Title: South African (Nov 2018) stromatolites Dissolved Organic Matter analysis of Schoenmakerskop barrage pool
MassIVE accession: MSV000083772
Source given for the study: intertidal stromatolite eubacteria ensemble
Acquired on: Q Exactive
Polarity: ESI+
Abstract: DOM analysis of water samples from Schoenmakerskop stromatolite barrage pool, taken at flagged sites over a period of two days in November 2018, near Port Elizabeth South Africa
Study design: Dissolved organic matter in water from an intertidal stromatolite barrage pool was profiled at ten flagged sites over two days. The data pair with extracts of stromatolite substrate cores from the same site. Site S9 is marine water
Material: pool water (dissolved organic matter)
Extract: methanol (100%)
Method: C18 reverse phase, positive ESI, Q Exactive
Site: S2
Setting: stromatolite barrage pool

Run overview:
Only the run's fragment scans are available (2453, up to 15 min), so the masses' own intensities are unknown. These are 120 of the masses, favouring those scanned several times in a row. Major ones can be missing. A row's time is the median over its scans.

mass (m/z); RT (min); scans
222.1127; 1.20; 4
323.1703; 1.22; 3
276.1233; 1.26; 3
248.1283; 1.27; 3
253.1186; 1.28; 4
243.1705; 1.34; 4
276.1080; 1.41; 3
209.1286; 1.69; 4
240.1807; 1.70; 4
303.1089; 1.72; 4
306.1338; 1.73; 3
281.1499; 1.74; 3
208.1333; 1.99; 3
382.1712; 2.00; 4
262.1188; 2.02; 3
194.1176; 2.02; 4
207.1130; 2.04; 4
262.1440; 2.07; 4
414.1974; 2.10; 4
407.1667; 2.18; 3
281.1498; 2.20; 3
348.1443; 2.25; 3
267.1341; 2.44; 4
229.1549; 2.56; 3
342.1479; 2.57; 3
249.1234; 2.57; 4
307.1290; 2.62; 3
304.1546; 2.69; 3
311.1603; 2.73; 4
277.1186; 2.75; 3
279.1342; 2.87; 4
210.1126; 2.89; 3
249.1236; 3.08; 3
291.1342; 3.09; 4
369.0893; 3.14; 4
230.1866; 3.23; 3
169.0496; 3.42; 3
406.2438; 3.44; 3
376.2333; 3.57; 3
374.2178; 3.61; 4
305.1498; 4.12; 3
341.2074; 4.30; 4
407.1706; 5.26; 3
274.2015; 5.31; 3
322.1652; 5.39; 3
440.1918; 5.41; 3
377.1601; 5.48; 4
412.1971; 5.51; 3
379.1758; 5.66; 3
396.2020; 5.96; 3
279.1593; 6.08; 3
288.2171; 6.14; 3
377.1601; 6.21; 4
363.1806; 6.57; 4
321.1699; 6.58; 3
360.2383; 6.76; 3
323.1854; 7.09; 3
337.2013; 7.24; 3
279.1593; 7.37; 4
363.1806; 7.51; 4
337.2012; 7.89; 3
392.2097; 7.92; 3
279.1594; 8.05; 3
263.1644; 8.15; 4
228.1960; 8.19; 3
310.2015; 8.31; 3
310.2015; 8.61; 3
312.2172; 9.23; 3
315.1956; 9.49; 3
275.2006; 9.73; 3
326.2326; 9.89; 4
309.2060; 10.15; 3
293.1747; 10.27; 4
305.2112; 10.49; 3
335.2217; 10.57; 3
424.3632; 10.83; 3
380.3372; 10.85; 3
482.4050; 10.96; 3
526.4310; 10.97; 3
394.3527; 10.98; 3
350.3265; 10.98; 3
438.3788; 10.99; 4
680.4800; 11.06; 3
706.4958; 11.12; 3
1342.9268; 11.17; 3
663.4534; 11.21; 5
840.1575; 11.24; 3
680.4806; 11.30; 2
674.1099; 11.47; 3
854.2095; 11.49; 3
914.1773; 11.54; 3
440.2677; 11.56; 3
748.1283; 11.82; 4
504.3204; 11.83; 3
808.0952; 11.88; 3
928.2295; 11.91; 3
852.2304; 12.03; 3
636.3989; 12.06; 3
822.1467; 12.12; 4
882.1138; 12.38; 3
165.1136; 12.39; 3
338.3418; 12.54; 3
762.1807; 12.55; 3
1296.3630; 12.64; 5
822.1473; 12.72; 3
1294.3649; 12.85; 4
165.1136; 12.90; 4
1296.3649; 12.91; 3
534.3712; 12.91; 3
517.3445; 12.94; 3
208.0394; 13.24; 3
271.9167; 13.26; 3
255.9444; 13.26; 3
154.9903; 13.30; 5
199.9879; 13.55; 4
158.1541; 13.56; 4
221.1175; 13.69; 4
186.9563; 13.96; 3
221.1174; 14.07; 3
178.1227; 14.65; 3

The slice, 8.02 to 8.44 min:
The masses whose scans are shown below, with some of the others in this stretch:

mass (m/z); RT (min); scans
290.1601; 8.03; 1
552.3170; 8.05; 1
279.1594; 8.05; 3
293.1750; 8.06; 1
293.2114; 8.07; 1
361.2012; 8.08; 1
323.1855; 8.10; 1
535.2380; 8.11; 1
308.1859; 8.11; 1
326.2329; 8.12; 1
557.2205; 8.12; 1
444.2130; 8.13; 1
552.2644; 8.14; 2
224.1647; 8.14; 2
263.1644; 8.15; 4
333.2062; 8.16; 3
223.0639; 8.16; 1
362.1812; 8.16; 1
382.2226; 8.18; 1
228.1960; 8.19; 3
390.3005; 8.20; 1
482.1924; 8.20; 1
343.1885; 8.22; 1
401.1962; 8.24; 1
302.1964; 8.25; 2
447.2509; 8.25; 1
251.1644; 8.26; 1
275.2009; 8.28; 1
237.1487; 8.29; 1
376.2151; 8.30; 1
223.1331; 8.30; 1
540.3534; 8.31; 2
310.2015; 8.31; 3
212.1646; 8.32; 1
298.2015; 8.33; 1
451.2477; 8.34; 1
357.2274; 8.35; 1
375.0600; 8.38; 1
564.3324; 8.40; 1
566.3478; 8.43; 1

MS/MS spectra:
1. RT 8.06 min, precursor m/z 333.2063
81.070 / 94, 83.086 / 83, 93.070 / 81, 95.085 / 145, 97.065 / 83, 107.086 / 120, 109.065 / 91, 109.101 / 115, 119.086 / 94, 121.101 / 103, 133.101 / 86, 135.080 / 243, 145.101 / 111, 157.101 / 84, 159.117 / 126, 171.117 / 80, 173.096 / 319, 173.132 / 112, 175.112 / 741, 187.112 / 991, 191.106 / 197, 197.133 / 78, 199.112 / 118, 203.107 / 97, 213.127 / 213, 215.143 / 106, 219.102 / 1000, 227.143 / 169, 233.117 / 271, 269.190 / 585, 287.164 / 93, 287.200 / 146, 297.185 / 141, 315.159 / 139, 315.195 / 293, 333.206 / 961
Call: Level 3: related to the [M+H-H2O]+ ion of 12,15-dihydroxy-7-methyl-8-oxabicyclo[11.3.0]hexadeca-2,10-dien-9-one, CC1CCCC=CC2CC(O)CC2C(O)C=CC(=O)O1, with +C4H6O (+70.0419 Da). Ion formula C20H29O4+. The link is tentative.
Assigned peaks: m/z 333.206 C20H29O4+ (precursor); m/z 315.195 C20H27O3+ (H2O lost); m/z 297.185 C20H25O2+ (2 H2O lost); m/z 287.200 C19H27O2+ (CH2O2 lost); m/z 269.190 C19H25O+ (CH2O2 + H2O lost); m/z 233.117 C14H17O3+; m/z 227.143 C16H19O+; m/z 219.102 C13H15O3+; m/z 215.143 C15H19O+; m/z 213.127 C15H17O+; m/z 203.107 C13H15O2+; m/z 199.112 C14H15O+; m/z 191.106 C12H15O2+; m/z 187.112 C13H15O+; m/z 175.112 C12H15O+; m/z 173.132 C13H17+; m/z 173.096 C12H13O+; m/z 171.117 C13H15+; m/z 159.117 C12H15+; m/z 157.101 C12H13+; m/z 145.101 C11H13+; m/z 135.080 C9H11O+; m/z 133.101 C10H13+; m/z 119.086 C9H11+; m/z 109.101 C8H13+; m/z 107.086 C8H11+; m/z 95.085 C7H11+; m/z 93.070 C7H9+; m/z 83.086 C6H11+; m/z 81.070 C6H9+

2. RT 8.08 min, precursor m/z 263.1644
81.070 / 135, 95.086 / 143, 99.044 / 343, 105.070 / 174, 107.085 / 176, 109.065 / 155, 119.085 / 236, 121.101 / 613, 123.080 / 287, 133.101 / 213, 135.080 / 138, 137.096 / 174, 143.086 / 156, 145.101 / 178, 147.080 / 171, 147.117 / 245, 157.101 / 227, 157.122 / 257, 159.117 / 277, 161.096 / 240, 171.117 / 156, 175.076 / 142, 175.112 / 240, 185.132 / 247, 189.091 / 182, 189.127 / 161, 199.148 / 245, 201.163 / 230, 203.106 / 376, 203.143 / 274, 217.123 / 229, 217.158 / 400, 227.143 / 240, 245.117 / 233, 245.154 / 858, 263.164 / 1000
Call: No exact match. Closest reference: Damsin, C=C1C(=O)OC2C1CCC(C)C1CCC(=O)C12C ([M+H]+ 249.1485), shifted by +14.0157 (+CH2). So [M+H]+ of C16H22O3. Treat the relationship as a lead only.
Assigned peaks: m/z 263.164 C16H23O3+ (precursor); m/z 245.154 C16H21O2+ (H2O lost); m/z 227.143 C16H19O+ (2 H2O lost); m/z 217.158 C15H21O+ (CH2O2 lost); m/z 203.143 C14H19O+ (C2H4O2 lost); m/z 203.106 C13H15O2+ (C3H8O lost); m/z 201.163 C15H21+ (CH2O3 lost); m/z 199.148 C15H19+ (CH2O2 + H2O lost); m/z 189.127 C13H17O+ (C3H6O2 lost); m/z 189.091 C12H13O2+ (C4H10O lost); m/z 185.132 C14H17+ (C2H6O3 lost); m/z 175.112 C12H15O+ (C4H8O2 lost); m/z 175.076 C11H11O2+ (C5H12O lost); m/z 171.117 C13H15+ (C3H8O3 lost); m/z 161.096 C11H13O+; m/z 159.117 C12H15+; m/z 157.101 C12H13+; m/z 147.117 C11H15+; m/z 147.080 C10H11O+; m/z 145.101 C11H13+; m/z 143.086 C11H11+; m/z 137.096 C9H13O+; m/z 135.080 C9H11O+; m/z 133.101 C10H13+; m/z 123.080 C8H11O+; m/z 119.085 C9H11+; m/z 109.065 C7H9O+; m/z 107.085 C8H11+; m/z 105.070 C8H9+; m/z 95.086 C7H11+; m/z 81.070 C6H9+

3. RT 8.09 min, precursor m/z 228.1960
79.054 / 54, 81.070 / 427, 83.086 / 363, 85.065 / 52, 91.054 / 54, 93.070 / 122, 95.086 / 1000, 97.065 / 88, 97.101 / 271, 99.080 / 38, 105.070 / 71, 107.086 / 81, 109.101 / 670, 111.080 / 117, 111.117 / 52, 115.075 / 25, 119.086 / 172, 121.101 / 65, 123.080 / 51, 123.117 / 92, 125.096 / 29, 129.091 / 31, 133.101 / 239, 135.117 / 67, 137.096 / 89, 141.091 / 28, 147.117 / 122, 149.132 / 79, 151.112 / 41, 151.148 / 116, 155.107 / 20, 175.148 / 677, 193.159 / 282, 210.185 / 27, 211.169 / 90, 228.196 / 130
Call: The ion is C13H26NO2+. Estimated probability 1.00. Likely class: Fatty Acyls.
Assigned peaks: m/z 228.196 C13H26NO2+ (precursor); m/z 211.169 C13H23O2+ (NH3 lost); m/z 193.159 C13H21O+ (H2O + NH3 lost); m/z 175.148 C13H19+ (2 H2O + NH3 lost); m/z 151.148 C11H19+ (C2H7NO2 lost); m/z 151.112 C10H15O+; m/z 149.132 C11H17+; m/z 147.117 C11H15+; m/z 135.117 C10H15+; m/z 133.101 C10H13+; m/z 123.117 C9H15+; m/z 123.080 C8H11O+; m/z 119.086 C9H11+; m/z 111.117 C8H15+; m/z 111.080 C7H11O+; m/z 109.101 C8H13+; m/z 107.086 C8H11+; m/z 105.070 C8H9+; m/z 97.101 C7H13+; m/z 97.065 C6H9O+; m/z 95.086 C7H11+; m/z 93.070 C7H9+; m/z 91.054 C7H7+; m/z 85.065 C5H9O+; m/z 83.086 C6H11+; m/z 81.070 C6H9+; m/z 79.054 C6H7+

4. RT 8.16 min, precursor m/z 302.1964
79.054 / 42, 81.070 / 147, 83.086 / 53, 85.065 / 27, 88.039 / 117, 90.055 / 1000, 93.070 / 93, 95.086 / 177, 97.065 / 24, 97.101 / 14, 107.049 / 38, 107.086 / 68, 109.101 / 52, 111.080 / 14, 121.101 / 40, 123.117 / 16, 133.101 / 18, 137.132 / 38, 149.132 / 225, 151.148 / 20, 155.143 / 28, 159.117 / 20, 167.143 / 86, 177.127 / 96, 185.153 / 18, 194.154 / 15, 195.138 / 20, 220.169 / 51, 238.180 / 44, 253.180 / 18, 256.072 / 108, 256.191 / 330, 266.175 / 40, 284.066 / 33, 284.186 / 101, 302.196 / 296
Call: Likely formula C15H27NO5 ([M+H]+, ion C15H28NO5+). Estimated probability 0.97.
Assigned peaks: m/z 302.196 C15H28NO5+ (precursor); m/z 284.186 C15H26NO4+ (H2O lost); m/z 266.175 C15H24NO3+ (2 H2O lost); m/z 256.191 C14H26NO3+ (CH2O2 lost); m/z 238.180 C14H24NO2+ (CH2O2 + H2O lost); m/z 220.169 C14H22NO+; m/z 177.127 C12H17O+; m/z 167.143 C11H19O+; m/z 149.132 C11H17+; m/z 109.101 C8H13+; m/z 107.086 C8H11+; m/z 95.086 C7H11+; m/z 93.070 C7H9+; m/z 90.055 C3H8NO2+; m/z 88.039 C3H6NO2+; m/z 83.086 C6H11+; m/z 81.070 C6H9+; m/z 79.054 C6H7+

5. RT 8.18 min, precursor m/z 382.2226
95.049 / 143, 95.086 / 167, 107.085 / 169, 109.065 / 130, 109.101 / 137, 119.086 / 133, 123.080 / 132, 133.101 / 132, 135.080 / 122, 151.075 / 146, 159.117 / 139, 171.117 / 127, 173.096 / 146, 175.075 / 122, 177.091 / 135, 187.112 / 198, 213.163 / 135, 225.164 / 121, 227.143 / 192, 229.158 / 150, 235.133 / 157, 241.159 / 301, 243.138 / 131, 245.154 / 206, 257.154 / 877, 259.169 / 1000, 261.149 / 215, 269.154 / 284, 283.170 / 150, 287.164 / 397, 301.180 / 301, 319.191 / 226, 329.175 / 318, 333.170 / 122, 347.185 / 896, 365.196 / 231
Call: Likely formula C20H28O6 ([M+NH4]+, ion C20H32NO6+). Estimated probability 0.99.
Assigned peaks: m/z 365.196 C20H29O6+ (NH3 lost); m/z 347.185 C20H27O5+ (H2O + NH3 lost); m/z 333.170 C19H25O5+; m/z 329.175 C20H25O4+ (2 H2O + NH3 lost); m/z 319.191 C19H27O4+ (CH5NO2 lost); m/z 301.180 C19H25O3+; m/z 287.164 C18H23O3+; m/z 283.170 C19H23O2+; m/z 269.154 C18H21O2+; m/z 261.149 C16H21O3+; m/z 259.169 C17H23O2+; m/z 257.154 C17H21O2+; m/z 245.154 C16H21O2+; m/z 241.159 C17H21O+; m/z 235.133 C14H19O3+; m/z 229.158 C16H21O+; m/z 225.164 C17H21+; m/z 213.163 C16H21+; m/z 187.112 C13H15O+; m/z 177.091 C11H13O2+; m/z 175.075 C11H11O2+; m/z 173.096 C12H13O+; m/z 171.117 C13H15+; m/z 159.117 C12H15+; m/z 151.075 C9H11O2+; m/z 135.080 C9H11O+; m/z 133.101 C10H13+; m/z 123.080 C8H11O+; m/z 119.086 C9H11+; m/z 109.101 C8H13+; m/z 109.065 C7H9O+; m/z 107.085 C8H11+; m/z 95.086 C7H11+; m/z 95.049 C6H7O+

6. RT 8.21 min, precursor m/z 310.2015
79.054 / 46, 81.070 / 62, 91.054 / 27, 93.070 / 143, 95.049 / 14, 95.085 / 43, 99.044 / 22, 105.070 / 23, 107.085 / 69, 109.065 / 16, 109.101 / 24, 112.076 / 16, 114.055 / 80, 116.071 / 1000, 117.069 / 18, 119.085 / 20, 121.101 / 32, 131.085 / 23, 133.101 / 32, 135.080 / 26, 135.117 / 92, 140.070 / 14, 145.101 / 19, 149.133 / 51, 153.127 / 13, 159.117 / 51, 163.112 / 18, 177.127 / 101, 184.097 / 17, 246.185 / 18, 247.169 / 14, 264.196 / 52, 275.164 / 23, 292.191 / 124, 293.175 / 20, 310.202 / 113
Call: The ion is C17H28NO4+. Estimated probability 1.00. Likely class: Carboxylic acids and derivatives.
Assigned peaks: m/z 310.202 C17H28NO4+ (precursor); m/z 292.191 C17H26NO3+ (H2O lost); m/z 264.196 C16H26NO2+ (CH2O2 lost); m/z 177.127 C12H17O+; m/z 159.117 C12H15+; m/z 149.133 C11H17+; m/z 135.117 C10H15+; m/z 116.071 C5H10NO2+; m/z 114.055 C5H8NO2+; m/z 107.085 C8H11+; m/z 95.085 C7H11+; m/z 93.070 C7H9+; m/z 81.070 C6H9+; m/z 79.054 C6H7+

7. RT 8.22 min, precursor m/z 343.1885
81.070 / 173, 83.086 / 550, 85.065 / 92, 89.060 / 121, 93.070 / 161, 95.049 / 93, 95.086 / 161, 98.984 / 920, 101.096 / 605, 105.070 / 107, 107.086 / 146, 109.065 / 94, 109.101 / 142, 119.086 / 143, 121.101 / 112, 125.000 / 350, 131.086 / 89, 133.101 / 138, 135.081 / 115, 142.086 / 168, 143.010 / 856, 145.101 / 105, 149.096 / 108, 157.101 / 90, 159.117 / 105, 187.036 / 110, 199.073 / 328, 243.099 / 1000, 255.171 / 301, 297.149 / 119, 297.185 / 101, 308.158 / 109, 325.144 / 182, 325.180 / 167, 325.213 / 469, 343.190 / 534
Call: Tentatively bis(2-butoxyethyl) 2-hydroxyethyl phosphate, CCCCOCCOP(=O)(OCCO)OCCOCCCC (C14H31O7P, [M+H]+). Estimated probability 0.55. Likely class: Organic phosphoric acids and derivatives.
Ranked candidates for C14H31O7P [M+H]+: bis(2-butoxyethyl) 2-hydroxyethyl phosphate, CCCCOCCOP(=O)(OCCO)OCCOCCCC 0.55; CCCCOCCOCCOP(=O)(O)OCCOCCCC (in silico) 0.05; not listed 0.40
Assigned peaks: m/z 343.190 C14H32O7P+ (precursor); m/z 243.099 C8H20O6P+; m/z 199.073 C6H16O5P+; m/z 187.036 C4H12O6P+; m/z 159.117 C12H15+; m/z 157.101 C12H13+; m/z 149.096 C10H13O+; m/z 145.101 C11H13+; m/z 143.010 C2H8O5P+; m/z 135.081 C9H11O+; m/z 133.101 C10H13+; m/z 131.086 C10H11+; m/z 125.000 C2H6O4P+; m/z 119.086 C9H11+; m/z 109.101 C8H13+; m/z 109.065 C7H9O+; m/z 107.086 C8H11+; m/z 105.070 C8H9+; m/z 101.096 C6H13O+; m/z 98.984 H4O4P+; m/z 95.086 C7H11+; m/z 95.049 C6H7O+; m/z 93.070 C7H9+; m/z 89.060 C4H9O2+; m/z 85.065 C5H9O+; m/z 83.086 C6H11+; m/z 81.070 C6H9+

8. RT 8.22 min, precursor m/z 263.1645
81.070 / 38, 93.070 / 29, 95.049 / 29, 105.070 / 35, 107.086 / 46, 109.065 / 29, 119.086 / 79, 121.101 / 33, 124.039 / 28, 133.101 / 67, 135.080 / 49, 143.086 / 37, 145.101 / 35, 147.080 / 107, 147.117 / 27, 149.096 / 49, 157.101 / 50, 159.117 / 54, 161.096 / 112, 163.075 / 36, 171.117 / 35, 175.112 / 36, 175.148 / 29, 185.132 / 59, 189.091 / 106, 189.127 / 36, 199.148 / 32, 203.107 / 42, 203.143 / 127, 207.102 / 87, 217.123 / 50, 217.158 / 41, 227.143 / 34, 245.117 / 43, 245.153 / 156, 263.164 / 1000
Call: The ion is C16H23O3+. Estimated probability 1.00.
Assigned peaks: m/z 263.164 C16H23O3+ (precursor); m/z 245.153 C16H21O2+ (H2O lost); m/z 227.143 C16H19O+ (2 H2O lost); m/z 217.158 C15H21O+ (CH2O2 lost); m/z 217.123 C14H17O2+ (C2H6O lost); m/z 207.102 C12H15O3+ (C4H8 lost); m/z 203.143 C14H19O+ (C2H4O2 lost); m/z 203.107 C13H15O2+ (C3H8O lost); m/z 199.148 C15H19+ (CH2O2 + H2O lost); m/z 189.127 C13H17O+ (C3H6O2 lost); m/z 189.091 C12H13O2+ (C4H10O lost); m/z 185.132 C14H17+ (C2H6O3 lost); m/z 175.148 C13H19+ (C3H4O3 lost); m/z 175.112 C12H15O+ (C4H8O2 lost); m/z 171.117 C13H15+ (C3H8O3 lost); m/z 163.075 C10H11O2+; m/z 161.096 C11H13O+; m/z 159.117 C12H15+; m/z 157.101 C12H13+; m/z 149.096 C10H13O+; m/z 147.117 C11H15+; m/z 147.080 C10H11O+; m/z 145.101 C11H13+; m/z 143.086 C11H11+; m/z 135.080 C9H11O+; m/z 133.101 C10H13+; m/z 119.086 C9H11+; m/z 109.065 C7H9O+; m/z 107.086 C8H11+; m/z 105.070 C8H9+; m/z 95.049 C6H7O+; m/z 93.070 C7H9+; m/z 81.070 C6H9+

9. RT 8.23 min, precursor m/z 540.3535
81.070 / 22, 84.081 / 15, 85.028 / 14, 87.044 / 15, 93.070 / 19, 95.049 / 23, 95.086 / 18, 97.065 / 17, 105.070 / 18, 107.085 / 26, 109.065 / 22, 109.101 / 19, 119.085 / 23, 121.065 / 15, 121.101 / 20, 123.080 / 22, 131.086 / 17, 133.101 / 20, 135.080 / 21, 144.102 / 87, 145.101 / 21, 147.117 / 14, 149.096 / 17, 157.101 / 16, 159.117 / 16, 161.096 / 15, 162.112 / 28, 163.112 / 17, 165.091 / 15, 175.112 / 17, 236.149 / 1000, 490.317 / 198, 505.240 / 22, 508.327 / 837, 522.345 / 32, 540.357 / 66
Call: Likely formula C29H49NO8 ([M+H]+, ion C29H50NO8+). Estimated probability 0.81.
Assigned peaks: m/z 540.357 C29H50NO8+ (precursor); m/z 508.327 C28H46NO7+ (CH4O lost); m/z 490.317 C28H44NO6+; m/z 236.149 C10H22NO5+; m/z 144.102 C7H14NO2+

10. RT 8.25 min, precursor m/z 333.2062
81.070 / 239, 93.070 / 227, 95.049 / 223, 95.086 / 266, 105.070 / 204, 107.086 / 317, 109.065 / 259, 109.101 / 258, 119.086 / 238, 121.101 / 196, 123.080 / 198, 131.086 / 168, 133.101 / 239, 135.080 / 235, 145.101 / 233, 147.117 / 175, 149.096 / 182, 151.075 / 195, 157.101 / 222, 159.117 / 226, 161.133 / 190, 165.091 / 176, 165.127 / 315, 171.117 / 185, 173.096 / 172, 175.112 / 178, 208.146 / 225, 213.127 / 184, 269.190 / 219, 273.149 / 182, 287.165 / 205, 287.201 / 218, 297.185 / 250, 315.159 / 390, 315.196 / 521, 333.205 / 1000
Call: The ion is C20H29O4+. Estimated probability 1.00.
Assigned peaks: m/z 333.205 C20H29O4+ (precursor); m/z 315.196 C20H27O3+ (H2O lost); m/z 297.185 C20H25O2+ (2 H2O lost); m/z 287.201 C19H27O2+ (CH2O2 lost); m/z 287.165 C18H23O3+ (C2H6O lost); m/z 273.149 C17H21O3+ (C3H8O lost); m/z 269.190 C19H25O+ (CH2O2 + H2O lost); m/z 213.127 C15H17O+; m/z 208.146 C13H20O2+•; m/z 175.112 C12H15O+; m/z 173.096 C12H13O+; m/z 171.117 C13H15+; m/z 165.127 C11H17O+; m/z 165.091 C10H13O2+; m/z 161.133 C12H17+; m/z 159.117 C12H15+; m/z 157.101 C12H13+; m/z 151.075 C9H11O2+; m/z 149.096 C10H13O+; m/z 147.117 C11H15+; m/z 145.101 C11H13+; m/z 135.080 C9H11O+; m/z 133.101 C10H13+; m/z 131.086 C10H11+; m/z 123.080 C8H11O+; m/z 119.086 C9H11+; m/z 109.101 C8H13+; m/z 109.065 C7H9O+; m/z 107.086 C8H11+; m/z 105.070 C8H9+; m/z 95.086 C7H11+; m/z 95.049 C6H7O+; m/z 93.070 C7H9+; m/z 81.070 C6H9+

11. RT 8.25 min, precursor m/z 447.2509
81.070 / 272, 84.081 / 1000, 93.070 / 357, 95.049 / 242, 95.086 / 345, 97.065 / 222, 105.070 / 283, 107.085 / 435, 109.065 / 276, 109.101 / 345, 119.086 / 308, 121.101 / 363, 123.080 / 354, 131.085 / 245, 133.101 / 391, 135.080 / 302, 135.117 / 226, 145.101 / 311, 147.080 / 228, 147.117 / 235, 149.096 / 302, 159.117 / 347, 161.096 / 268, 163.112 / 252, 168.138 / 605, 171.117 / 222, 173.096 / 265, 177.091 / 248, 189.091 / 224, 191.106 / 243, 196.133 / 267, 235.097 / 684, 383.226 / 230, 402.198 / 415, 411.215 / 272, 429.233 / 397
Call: By mass alone: 171.117 C13H15+, 168.138 C10H18NO+, 163.112 C11H15O+, 159.117 C12H15+, 149.096 C10H13O+, 147.117 C11H15+, 145.101 C11H13+, 135.117 C10H15+, 135.080 C9H11O+, 133.101 C10H13+, 131.085 C10H11+, 123.080 C8H11O+, 119.086 C9H11+, 109.101 C8H13+, 109.065 C7H9O+, 107.085 C8H11+, 105.070 C8H9+, 97.065 C6H9O+, 95.086 C7H11+, 95.049 C6H7O+, 93.070 C7H9+, 84.081 C5H10N+, 81.070 C6H9+. Formula: undetermined. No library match.

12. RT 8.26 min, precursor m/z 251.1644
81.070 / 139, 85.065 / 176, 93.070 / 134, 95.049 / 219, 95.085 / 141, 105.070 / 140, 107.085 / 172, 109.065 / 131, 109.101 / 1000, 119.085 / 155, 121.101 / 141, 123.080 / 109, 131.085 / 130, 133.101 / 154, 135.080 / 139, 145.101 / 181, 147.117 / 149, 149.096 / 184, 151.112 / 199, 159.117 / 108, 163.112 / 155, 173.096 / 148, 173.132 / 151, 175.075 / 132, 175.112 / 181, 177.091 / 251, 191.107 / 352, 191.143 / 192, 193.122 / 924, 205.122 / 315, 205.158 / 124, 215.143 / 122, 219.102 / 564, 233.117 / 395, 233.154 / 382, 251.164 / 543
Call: The ion is C15H23O3+. Estimated probability 1.00.
Assigned peaks: m/z 251.164 C15H23O3+ (precursor); m/z 233.154 C15H21O2+ (H2O lost); m/z 215.143 C15H19O+ (2 H2O lost); m/z 205.158 C14H21O+ (CH2O2 lost); m/z 205.122 C13H17O2+ (C2H6O lost); m/z 193.122 C12H17O2+ (C3H6O lost); m/z 191.143 C13H19O+ (C2H4O2 lost); m/z 191.107 C12H15O2+ (C3H8O lost); m/z 177.091 C11H13O2+ (C4H10O lost); m/z 175.112 C12H15O+ (C3H8O2 lost); m/z 173.132 C13H17+ (C2H6O3 lost); m/z 173.096 C12H13O+; m/z 163.112 C11H15O+ (C4H8O2 lost); m/z 159.117 C12H15+ (C3H8O3 lost); m/z 151.112 C10H15O+; m/z 149.096 C10H13O+; m/z 147.117 C11H15+; m/z 145.101 C11H13+; m/z 135.080 C9H11O+; m/z 133.101 C10H13+; m/z 131.085 C10H11+; m/z 123.080 C8H11O+; m/z 119.085 C9H11+; m/z 109.101 C8H13+; m/z 109.065 C7H9O+; m/z 107.085 C8H11+; m/z 105.070 C8H9+; m/z 95.085 C7H11+; m/z 95.049 C6H7O+; m/z 93.070 C7H9+; m/z 85.065 C5H9O+; m/z 81.070 C6H9+

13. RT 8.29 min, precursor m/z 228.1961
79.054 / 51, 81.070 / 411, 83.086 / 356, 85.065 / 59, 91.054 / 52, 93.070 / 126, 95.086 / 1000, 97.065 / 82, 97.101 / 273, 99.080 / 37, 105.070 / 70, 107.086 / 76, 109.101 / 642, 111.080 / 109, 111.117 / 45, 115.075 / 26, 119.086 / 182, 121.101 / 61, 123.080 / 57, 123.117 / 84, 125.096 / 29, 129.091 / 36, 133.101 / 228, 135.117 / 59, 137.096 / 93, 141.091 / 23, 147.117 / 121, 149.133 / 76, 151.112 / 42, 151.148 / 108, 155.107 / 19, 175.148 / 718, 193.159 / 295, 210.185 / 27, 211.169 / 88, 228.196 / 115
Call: The ion is C13H26NO2+. Estimated probability 1.00. Likely class: Fatty Acyls.
Assigned peaks: m/z 228.196 C13H26NO2+ (precursor); m/z 211.169 C13H23O2+ (NH3 lost); m/z 193.159 C13H21O+ (H2O + NH3 lost); m/z 175.148 C13H19+ (2 H2O + NH3 lost); m/z 151.148 C11H19+ (C2H7NO2 lost); m/z 151.112 C10H15O+; m/z 149.133 C11H17+; m/z 147.117 C11H15+; m/z 135.117 C10H15+; m/z 133.101 C10H13+; m/z 123.117 C9H15+; m/z 123.080 C8H11O+; m/z 119.086 C9H11+; m/z 111.117 C8H15+; m/z 111.080 C7H11O+; m/z 109.101 C8H13+; m/z 107.086 C8H11+; m/z 105.070 C8H9+; m/z 97.101 C7H13+; m/z 97.065 C6H9O+; m/z 95.086 C7H11+; m/z 93.070 C7H9+; m/z 91.054 C7H7+; m/z 85.065 C5H9O+; m/z 83.086 C6H11+; m/z 81.070 C6H9+; m/z 79.054 C6H7+

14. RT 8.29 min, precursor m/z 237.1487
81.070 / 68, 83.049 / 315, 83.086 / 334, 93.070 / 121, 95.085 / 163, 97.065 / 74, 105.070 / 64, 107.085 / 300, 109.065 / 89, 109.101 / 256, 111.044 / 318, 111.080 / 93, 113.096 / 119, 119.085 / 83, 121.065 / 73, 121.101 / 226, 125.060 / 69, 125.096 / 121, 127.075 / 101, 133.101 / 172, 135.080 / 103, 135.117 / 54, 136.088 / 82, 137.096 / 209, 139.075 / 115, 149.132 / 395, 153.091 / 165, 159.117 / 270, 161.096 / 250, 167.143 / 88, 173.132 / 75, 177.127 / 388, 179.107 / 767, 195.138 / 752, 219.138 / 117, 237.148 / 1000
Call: Likely formula C14H20O3 ([M+H]+, ion C14H21O3+). Estimated probability 0.78.
Assigned peaks: m/z 237.148 C14H21O3+ (precursor); m/z 219.138 C14H19O2+ (H2O lost); m/z 195.138 C12H19O2+ (C2H2O lost); m/z 179.107 C11H15O2+ (C3H6O lost); m/z 177.127 C12H17O+ (C2H4O2 lost); m/z 173.132 C13H17+ (CH2O2 + H2O lost); m/z 167.143 C11H19O+ (C3H2O2 lost); m/z 161.096 C11H13O+ (C3H8O2 lost); m/z 159.117 C12H15+ (C2H6O3 lost); m/z 153.091 C9H13O2+ (C5H8O lost); m/z 149.132 C11H17+ (C3H4O3 lost); m/z 139.075 C8H11O2+ (C6H10O lost); m/z 137.096 C9H13O+; m/z 136.088 C9H12O+•; m/z 135.117 C10H15+; m/z 135.080 C9H11O+; m/z 133.101 C10H13+; m/z 127.075 C7H11O2+; m/z 125.096 C8H13O+; m/z 125.060 C7H9O2+; m/z 121.065 C8H9O+; m/z 119.085 C9H11+; m/z 113.096 C7H13O+; m/z 111.080 C7H11O+; m/z 111.044 C6H7O2+; m/z 109.101 C8H13+; m/z 109.065 C7H9O+; m/z 107.085 C8H11+; m/z 105.070 C8H9+; m/z 97.065 C6H9O+; m/z 95.085 C7H11+; m/z 93.070 C7H9+; m/z 83.086 C6H11+; m/z 83.049 C5H7O+; m/z 81.070 C6H9+

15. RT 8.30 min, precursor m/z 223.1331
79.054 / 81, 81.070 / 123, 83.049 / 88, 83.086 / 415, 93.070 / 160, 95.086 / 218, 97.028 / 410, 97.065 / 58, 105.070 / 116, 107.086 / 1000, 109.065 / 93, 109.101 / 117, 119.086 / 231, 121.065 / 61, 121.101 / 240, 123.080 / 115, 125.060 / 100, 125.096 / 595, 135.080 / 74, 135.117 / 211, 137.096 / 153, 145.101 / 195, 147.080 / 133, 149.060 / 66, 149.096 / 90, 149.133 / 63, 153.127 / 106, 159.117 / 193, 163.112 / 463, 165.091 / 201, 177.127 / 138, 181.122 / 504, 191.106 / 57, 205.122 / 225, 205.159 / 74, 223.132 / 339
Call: The ion is C13H19O3+. Estimated probability 1.00.
Assigned peaks: m/z 223.132 C13H19O3+ (precursor); m/z 205.122 C13H17O2+ (H2O lost); m/z 191.106 C12H15O2+ (CH4O lost); m/z 181.122 C11H17O2+ (C2H2O lost); m/z 177.127 C12H17O+ (CH2O2 lost); m/z 165.091 C10H13O2+ (C3H6O lost); m/z 163.112 C11H15O+ (C2H4O2 lost); m/z 159.117 C12H15+ (CH2O2 + H2O lost); m/z 153.127 C10H17O+ (C3H2O2 lost); m/z 149.133 C11H17+ (C2H2O3 lost); m/z 149.096 C10H13O+ (C3H6O2 lost); m/z 149.060 C9H9O2+ (C4H10O lost); m/z 147.080 C10H11O+ (C3H8O2 lost); m/z 145.101 C11H13+ (C2H6O3 lost); m/z 137.096 C9H13O+ (C4H6O2 lost); m/z 135.117 C10H15+ (C3H4O3 lost); m/z 135.080 C9H11O+ (C4H8O2 lost); m/z 125.096 C8H13O+ (C5H6O2 lost); m/z 125.060 C7H9O2+ (C6H10O lost); m/z 123.080 C8H11O+; m/z 121.065 C8H9O+; m/z 119.086 C9H11+; m/z 109.101 C8H13+; m/z 109.065 C7H9O+; m/z 107.086 C8H11+; m/z 105.070 C8H9+; m/z 97.065 C6H9O+; m/z 97.028 C5H5O2+; m/z 95.086 C7H11+; m/z 93.070 C7H9+; m/z 83.086 C6H11+; m/z 83.049 C5H7O+; m/z 81.070 C6H9+; m/z 79.054 C6H7+

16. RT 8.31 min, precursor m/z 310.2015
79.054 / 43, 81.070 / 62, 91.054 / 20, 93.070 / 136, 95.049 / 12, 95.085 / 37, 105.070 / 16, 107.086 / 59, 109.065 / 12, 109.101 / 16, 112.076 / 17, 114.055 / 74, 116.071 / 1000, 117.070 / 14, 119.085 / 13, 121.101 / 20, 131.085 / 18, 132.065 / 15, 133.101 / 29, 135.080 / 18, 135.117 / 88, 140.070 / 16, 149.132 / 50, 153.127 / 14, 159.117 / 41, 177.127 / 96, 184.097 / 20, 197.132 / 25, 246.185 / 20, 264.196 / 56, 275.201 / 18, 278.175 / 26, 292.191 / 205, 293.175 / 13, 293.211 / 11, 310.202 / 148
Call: The ion is C17H28NO4+. Estimated probability 1.00. Likely class: Carboxylic acids and derivatives.
Assigned peaks: m/z 310.202 C17H28NO4+ (precursor); m/z 292.191 C17H26NO3+ (H2O lost); m/z 264.196 C16H26NO2+ (CH2O2 lost); m/z 177.127 C12H17O+; m/z 159.117 C12H15+; m/z 149.132 C11H17+; m/z 135.117 C10H15+; m/z 116.071 C5H10NO2+; m/z 114.055 C5H8NO2+; m/z 107.086 C8H11+; m/z 93.070 C7H9+; m/z 81.070 C6H9+; m/z 79.054 C6H7+

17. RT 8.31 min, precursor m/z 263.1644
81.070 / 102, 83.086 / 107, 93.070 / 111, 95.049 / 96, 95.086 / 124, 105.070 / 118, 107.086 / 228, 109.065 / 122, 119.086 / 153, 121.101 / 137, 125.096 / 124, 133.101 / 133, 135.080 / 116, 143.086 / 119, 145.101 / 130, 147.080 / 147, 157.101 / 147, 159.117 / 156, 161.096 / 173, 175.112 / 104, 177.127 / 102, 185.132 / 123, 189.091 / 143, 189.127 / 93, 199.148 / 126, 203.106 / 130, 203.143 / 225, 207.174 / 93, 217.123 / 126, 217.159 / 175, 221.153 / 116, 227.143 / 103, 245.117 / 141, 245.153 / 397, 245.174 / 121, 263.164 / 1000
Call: The ion is C16H23O3+. Estimated probability 1.00.
Assigned peaks: m/z 263.164 C16H23O3+ (precursor); m/z 245.153 C16H21O2+ (H2O lost); m/z 227.143 C16H19O+ (2 H2O lost); m/z 221.153 C14H21O2+ (C2H2O lost); m/z 217.159 C15H21O+ (CH2O2 lost); m/z 217.123 C14H17O2+ (C2H6O lost); m/z 207.174 C14H23O+ (C2O2 lost); m/z 203.143 C14H19O+ (C2H4O2 lost); m/z 203.106 C13H15O2+ (C3H8O lost); m/z 199.148 C15H19+ (CH2O2 + H2O lost); m/z 189.127 C13H17O+ (C3H6O2 lost); m/z 189.091 C12H13O2+ (C4H10O lost); m/z 185.132 C14H17+ (C2H6O3 lost); m/z 177.127 C12H17O+ (C4H6O2 lost); m/z 175.112 C12H15O+ (C4H8O2 lost); m/z 161.096 C11H13O+; m/z 159.117 C12H15+; m/z 157.101 C12H13+; m/z 147.080 C10H11O+; m/z 145.101 C11H13+; m/z 143.086 C11H11+; m/z 135.080 C9H11O+; m/z 133.101 C10H13+; m/z 125.096 C8H13O+; m/z 119.086 C9H11+; m/z 109.065 C7H9O+; m/z 107.086 C8H11+; m/z 105.070 C8H9+; m/z 95.086 C7H11+; m/z 95.049 C6H7O+; m/z 93.070 C7H9+; m/z 83.086 C6H11+; m/z 81.070 C6H9+

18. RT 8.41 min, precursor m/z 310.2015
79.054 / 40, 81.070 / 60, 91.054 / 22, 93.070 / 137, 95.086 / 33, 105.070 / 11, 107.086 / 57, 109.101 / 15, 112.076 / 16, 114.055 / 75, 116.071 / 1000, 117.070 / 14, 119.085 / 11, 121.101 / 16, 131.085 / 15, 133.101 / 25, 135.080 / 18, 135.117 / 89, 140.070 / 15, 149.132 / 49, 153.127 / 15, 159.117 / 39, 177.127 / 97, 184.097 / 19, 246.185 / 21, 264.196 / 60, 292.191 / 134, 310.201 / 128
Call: The ion is C17H28NO4+. Estimated probability 1.00. Likely class: Carboxylic acids and derivatives.
Assigned peaks: m/z 310.201 C17H28NO4+ (precursor); m/z 292.191 C17H26NO3+ (H2O lost); m/z 264.196 C16H26NO2+ (CH2O2 lost); m/z 177.127 C12H17O+; m/z 149.132 C11H17+; m/z 135.117 C10H15+; m/z 116.071 C5H10NO2+; m/z 114.055 C5H8NO2+; m/z 107.086 C8H11+; m/z 93.070 C7H9+; m/z 81.070 C6H9+; m/z 79.054 C6H7+

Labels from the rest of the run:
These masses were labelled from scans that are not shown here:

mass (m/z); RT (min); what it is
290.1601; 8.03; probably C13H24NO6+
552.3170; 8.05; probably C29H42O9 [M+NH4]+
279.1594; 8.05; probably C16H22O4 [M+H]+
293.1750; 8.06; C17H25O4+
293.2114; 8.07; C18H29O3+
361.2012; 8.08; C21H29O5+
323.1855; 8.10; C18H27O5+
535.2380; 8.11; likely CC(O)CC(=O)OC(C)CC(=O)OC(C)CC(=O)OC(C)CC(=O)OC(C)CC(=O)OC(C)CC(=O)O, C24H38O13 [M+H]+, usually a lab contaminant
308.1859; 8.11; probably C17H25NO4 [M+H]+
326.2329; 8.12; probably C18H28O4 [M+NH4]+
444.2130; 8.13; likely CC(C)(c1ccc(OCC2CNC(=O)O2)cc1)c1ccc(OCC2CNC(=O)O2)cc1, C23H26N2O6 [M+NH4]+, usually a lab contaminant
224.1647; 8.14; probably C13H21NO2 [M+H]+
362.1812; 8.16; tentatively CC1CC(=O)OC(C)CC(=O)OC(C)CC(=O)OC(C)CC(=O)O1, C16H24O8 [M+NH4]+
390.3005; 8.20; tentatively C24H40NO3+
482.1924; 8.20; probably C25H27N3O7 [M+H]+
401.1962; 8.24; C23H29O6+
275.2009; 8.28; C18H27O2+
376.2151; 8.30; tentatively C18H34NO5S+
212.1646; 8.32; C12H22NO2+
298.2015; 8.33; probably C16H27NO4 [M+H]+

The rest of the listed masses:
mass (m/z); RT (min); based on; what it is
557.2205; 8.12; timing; probably [M+Na]+ of the molecule that gives 535.2380 (C24H38O13), usually a lab contaminant
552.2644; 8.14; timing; probably [M+NH4]+ of the molecule that gives 535.2380 (C24H38O13), usually a lab contaminant
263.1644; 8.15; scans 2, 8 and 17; probably C16H22O3 [M+H]+
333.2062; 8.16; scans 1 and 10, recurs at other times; C20H29O4+ (perhaps background, or a peak's tail)
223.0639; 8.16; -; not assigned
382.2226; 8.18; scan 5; probably C20H28O6 [M+NH4]+
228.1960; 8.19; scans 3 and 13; C13H26NO2+
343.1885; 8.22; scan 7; tentatively bis(2-butoxyethyl) 2-hydroxyethyl phosphate, C14H31O7P [M+H]+, usually a lab contaminant
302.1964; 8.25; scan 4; probably C15H27NO5 [M+H]+
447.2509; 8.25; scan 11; not assigned
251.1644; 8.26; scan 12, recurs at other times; C15H23O3+ (perhaps background, or a peak's tail)
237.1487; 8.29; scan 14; probably C14H20O3 [M+H]+
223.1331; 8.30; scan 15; C13H19O3+
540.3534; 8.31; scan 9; probably C29H49NO8 [M+H]+
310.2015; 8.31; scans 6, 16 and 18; C17H28NO4+
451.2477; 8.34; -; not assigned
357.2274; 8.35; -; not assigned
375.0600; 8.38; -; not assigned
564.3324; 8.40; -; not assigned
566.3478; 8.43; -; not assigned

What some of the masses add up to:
- At 8.11 min, 3 masses probably come from one molecule, likely CC(O)CC(=O)OC(C)CC(=O)OC(C)CC(=O)OC(C)CC(=O)OC(C)CC(=O)OC(C)CC(=O)O (C24H38O13), usually a lab contaminant: 535.2380 [M+H]+, 557.2205 [M+Na]+ and 552.2644 [M+NH4]+.